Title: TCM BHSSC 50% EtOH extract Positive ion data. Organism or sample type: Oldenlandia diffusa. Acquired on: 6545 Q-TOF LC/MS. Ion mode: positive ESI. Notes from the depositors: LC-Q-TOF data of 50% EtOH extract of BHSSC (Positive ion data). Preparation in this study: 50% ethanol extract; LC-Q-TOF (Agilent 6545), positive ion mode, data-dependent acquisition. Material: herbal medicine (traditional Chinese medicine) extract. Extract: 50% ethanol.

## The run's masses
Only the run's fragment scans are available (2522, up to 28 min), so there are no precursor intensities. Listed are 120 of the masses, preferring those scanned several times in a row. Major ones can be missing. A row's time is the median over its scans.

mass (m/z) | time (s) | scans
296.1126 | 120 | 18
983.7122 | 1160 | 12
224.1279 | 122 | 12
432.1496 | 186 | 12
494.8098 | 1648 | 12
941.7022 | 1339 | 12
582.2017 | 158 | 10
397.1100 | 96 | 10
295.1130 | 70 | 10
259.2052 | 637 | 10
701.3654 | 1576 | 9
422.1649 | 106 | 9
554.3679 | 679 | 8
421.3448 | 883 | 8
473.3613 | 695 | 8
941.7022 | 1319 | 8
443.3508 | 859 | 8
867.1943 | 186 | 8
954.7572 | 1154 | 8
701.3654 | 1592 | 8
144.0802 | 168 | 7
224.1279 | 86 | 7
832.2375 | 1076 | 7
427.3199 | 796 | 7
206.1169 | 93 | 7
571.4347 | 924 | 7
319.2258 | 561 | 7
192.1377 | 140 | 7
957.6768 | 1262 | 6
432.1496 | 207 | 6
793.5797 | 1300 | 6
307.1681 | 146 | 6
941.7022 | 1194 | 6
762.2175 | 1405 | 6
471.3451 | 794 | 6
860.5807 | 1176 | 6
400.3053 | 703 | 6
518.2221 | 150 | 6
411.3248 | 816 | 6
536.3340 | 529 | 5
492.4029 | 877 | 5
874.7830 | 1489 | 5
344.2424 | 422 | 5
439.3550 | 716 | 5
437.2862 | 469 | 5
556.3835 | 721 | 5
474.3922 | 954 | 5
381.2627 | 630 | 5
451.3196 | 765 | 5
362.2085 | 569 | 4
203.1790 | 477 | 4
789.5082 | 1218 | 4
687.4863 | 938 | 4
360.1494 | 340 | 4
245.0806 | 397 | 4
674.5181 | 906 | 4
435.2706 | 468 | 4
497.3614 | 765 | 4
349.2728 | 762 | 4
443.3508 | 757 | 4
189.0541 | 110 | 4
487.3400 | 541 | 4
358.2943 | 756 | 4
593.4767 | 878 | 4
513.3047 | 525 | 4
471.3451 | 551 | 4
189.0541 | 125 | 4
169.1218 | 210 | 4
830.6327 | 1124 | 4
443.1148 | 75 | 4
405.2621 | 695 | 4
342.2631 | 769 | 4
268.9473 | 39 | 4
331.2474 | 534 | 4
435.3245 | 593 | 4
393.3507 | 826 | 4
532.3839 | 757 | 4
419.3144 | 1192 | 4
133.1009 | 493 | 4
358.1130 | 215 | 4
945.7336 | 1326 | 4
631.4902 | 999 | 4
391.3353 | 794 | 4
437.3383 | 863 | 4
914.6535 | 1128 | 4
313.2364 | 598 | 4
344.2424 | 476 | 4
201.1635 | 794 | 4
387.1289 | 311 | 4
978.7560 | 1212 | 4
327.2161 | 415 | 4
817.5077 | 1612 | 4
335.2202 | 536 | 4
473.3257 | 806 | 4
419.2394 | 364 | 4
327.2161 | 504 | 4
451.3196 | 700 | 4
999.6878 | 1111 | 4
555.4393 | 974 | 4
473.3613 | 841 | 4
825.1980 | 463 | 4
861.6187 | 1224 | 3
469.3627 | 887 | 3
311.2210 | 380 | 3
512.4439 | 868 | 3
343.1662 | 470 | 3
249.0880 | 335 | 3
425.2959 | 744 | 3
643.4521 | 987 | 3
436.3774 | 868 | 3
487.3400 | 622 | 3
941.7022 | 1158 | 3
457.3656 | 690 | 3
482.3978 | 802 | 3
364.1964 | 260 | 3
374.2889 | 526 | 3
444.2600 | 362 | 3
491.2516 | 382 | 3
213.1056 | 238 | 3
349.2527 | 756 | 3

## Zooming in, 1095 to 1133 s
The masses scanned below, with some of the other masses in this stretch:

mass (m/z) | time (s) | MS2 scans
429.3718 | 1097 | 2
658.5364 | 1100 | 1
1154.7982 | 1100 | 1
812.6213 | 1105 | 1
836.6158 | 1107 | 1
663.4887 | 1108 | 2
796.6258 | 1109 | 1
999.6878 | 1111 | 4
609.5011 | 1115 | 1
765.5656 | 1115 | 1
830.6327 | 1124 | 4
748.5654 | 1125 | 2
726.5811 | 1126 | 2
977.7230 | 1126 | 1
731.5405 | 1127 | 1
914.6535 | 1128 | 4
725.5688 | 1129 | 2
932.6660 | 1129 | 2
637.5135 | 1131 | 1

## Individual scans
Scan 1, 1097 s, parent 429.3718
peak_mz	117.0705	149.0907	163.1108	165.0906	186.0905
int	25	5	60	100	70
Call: Best ion formula, uncertain: C29H49O2+. This scan alone may not settle the call. Estimated probability 0.80.
Peaks:
  117.0705 = C9H9+
  163.1108 = C11H15O+
  165.0906 = C10H13O2+

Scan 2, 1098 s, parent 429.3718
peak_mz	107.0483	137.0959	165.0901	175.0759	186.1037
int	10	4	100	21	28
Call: Best ion formula, uncertain: C29H49O2+. Estimated probability 0.81.
Peaks:
  107.0483 = C7H7O+
  165.0901 = C10H13O2+
  175.0759 = C11H11O2+

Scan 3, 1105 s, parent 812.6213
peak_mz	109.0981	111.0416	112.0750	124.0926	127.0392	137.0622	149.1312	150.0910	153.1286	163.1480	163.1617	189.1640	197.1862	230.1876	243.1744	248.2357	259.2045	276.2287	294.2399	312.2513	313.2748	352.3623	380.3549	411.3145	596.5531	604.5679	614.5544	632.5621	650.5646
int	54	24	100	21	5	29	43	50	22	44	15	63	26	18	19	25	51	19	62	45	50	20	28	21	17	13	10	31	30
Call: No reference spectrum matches. No formula scored well. Losses from the precursor: C6H10O5 to 650.5646. Low-mass fragments fit 163.1480 C12H19+.

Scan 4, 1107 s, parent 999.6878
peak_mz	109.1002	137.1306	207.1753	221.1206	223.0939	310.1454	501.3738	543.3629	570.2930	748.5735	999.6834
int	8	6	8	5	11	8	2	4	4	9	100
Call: A weak lead: PI 46:4, C55H99O13P, [M+H]+. Estimated probability 0.55.
Peaks:
  109.1002 = C8H13+
  137.1306 = C10H17+
  207.1753 = C14H23O+
  223.0939 = C12H15O4+
  999.6834 = C55H100O13P+ (precursor)

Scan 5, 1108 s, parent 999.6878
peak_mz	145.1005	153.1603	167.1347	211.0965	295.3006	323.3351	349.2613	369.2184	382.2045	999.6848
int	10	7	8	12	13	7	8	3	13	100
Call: Best ion formula, uncertain: C57H100KO11+.
Peaks:
  145.1005 = C11H13+
  211.0965 = C11H15O4+
  295.3006 = C20H39O+
  999.6848 = C57H100KO11+ (precursor)

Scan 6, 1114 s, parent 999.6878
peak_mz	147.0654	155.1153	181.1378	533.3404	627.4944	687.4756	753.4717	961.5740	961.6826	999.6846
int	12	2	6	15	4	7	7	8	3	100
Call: Best ion formula, uncertain: C57H100KO11+. This ion alone may not settle the call.

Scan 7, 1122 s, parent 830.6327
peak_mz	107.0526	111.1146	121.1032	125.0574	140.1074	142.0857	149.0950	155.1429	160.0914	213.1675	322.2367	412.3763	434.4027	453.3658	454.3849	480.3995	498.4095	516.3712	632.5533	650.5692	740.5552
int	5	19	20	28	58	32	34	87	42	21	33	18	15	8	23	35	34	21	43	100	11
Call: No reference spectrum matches. No formula scored well. Losses from the precursor: C6H12O6 to 650.5692. Low-mass fragments fit 140.1074 C8H14NO+.

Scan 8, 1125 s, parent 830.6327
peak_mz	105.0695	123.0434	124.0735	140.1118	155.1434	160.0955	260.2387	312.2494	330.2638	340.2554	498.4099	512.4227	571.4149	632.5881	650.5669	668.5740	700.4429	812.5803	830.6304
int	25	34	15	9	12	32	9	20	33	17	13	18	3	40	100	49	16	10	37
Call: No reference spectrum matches. No formula scored well. Losses from the precursor: C6H10O5 to 668.5740, C6H12O6 to 650.5669. Low-mass fragments fit 155.1434 C10H19O+, 105.0695 C8H9+.

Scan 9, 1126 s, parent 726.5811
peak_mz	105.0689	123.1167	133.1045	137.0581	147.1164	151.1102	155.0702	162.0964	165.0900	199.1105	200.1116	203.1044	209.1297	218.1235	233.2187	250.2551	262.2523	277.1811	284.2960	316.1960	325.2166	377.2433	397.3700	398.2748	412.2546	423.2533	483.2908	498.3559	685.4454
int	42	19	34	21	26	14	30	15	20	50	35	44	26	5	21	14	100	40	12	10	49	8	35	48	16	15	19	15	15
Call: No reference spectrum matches. No formula scored well. Low-mass fragments fit 147.1164 C11H15+, 123.1167 C9H15+.

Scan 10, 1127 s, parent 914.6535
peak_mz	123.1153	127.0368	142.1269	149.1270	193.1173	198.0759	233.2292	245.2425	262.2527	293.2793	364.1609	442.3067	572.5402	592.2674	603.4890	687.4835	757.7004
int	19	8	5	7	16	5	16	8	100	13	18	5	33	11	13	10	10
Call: [M+H]+ of Hex2Cer 38:3;O2, C50H91NO13. Estimated probability 1.00.
Peaks:
  123.1153 = C9H15+
  198.0759 = C9H12NO4+
  262.2527 = C18H32N+
  364.1609 = C15H26NO9+
  442.3067 = C31H40NO+
  572.5402 = C38H70NO2+
  687.4835 = C34H71O13+

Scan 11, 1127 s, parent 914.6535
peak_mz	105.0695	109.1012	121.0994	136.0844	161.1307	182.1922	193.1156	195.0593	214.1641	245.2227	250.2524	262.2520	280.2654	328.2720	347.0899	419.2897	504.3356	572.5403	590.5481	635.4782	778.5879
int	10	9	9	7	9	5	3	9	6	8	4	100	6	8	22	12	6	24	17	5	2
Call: Ion formula C50H92NO13+; adduct and structure open. Estimated probability 0.99. Class: Sphingolipids.
Peaks:
  105.0695 = C8H9+
  109.1012 = C8H13+
  161.1307 = C12H17+
  250.2524 = C17H32N+
  262.2520 = C18H32N+
  347.0899 = C21H15O5+
  419.2897 = C29H39O2+
  572.5403 = C38H70NO2+
  590.5481 = C38H72NO3+

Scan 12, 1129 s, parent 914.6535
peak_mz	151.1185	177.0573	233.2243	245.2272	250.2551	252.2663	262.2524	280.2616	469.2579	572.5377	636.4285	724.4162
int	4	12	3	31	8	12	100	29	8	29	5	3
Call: A weak lead: Hex2Cer 38:3;O2, C50H91NO13, [M+H]+. Estimated probability 0.70.
Peaks:
  245.2272 = C18H29+
  252.2663 = C17H34N+
  262.2524 = C18H32N+
  280.2616 = C18H34NO+
  469.2579 = C28H37O6+
  572.5377 = C38H70NO2+
  636.4285 = C32H62NO11+

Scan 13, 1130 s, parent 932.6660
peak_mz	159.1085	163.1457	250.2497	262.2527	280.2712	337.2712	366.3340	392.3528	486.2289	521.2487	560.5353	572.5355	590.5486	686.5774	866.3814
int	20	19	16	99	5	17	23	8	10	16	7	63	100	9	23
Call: Likely the lipid Hex2Cer 38:2;O3 (C50H93NO14, [M+H]+). Estimated probability 0.86.
Peaks:
  262.2527 = C18H32N+
  337.2712 = C21H37O3+
  366.3340 = C23H44NO2+
  392.3528 = C25H46NO2+
  560.5353 = C37H70NO2+
  572.5355 = C38H70NO2+
  590.5486 = C38H72NO3+

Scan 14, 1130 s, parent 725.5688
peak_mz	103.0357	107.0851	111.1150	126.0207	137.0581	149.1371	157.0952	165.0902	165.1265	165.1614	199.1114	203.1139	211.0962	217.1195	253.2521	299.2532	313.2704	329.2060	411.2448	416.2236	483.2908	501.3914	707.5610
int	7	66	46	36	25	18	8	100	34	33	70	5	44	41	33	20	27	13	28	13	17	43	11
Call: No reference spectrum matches. Formula candidates: C41H77N2O8+ 0.70. The first would be C41H76N2O8 as [M+H]+. If C41H77N2O8+: assigned product ions: 501.3914 C27H53N2O6+, 483.2908 C26H43O8+, 416.2236 C20H34NO8+, 411.2448 C21H35N2O6+, 329.2060 C16H29N2O5+, 313.2704 C19H37O3+, 253.2521 C17H33O+, 217.1195 C9H17N2O4+, 211.0962 C11H15O4+, 199.1114 C14H15O+, 165.1265 C11H17O+, 165.0902 C10H13O2+, 157.0952 C7H13N2O2+, 137.0581 C8H9O2+, 107.0851 C8H11+.

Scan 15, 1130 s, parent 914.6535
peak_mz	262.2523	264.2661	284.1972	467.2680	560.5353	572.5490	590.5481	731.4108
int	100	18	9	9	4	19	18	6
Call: Likely the lipid Hex2Cer 38:3;O2 (C50H91NO13, [M+H]+). Estimated probability 0.72.
Peaks:
  262.2523 = C18H32N+
  264.2661 = C18H34N+
  467.2680 = C36H35+
  560.5353 = C37H70NO2+
  590.5481 = C38H72NO3+

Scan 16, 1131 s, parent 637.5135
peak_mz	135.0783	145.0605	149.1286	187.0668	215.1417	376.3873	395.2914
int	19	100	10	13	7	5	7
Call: Best ion formula, uncertain: C37H69N2O6+. This ion alone may not settle the call. Estimated probability 0.58.
Peaks:
  145.0605 = C5H9N2O3+
  149.1286 = C6H17N2O2+
  215.1417 = C15H19O+
  395.2914 = C22H39N2O4+

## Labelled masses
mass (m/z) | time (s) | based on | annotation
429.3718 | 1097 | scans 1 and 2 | tentatively C29H49O2+
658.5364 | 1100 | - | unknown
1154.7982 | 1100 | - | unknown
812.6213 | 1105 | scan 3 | unknown
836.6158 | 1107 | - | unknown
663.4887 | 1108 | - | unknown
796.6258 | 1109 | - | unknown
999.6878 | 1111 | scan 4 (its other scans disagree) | tentatively PI 46:4, C55H99O13P [M+H]+
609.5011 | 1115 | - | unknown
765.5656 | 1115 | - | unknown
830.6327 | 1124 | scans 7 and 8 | unknown
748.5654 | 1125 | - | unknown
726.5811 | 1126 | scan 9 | unknown
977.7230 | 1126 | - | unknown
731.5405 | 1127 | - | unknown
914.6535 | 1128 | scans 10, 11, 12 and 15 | Hex2Cer 38:3;O2, C50H91NO13 [M+H]+
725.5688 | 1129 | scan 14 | unknown
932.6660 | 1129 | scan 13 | likely Hex2Cer 38:2;O3, C50H93NO14 [M+H]+
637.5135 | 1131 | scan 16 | tentatively C37H69N2O6+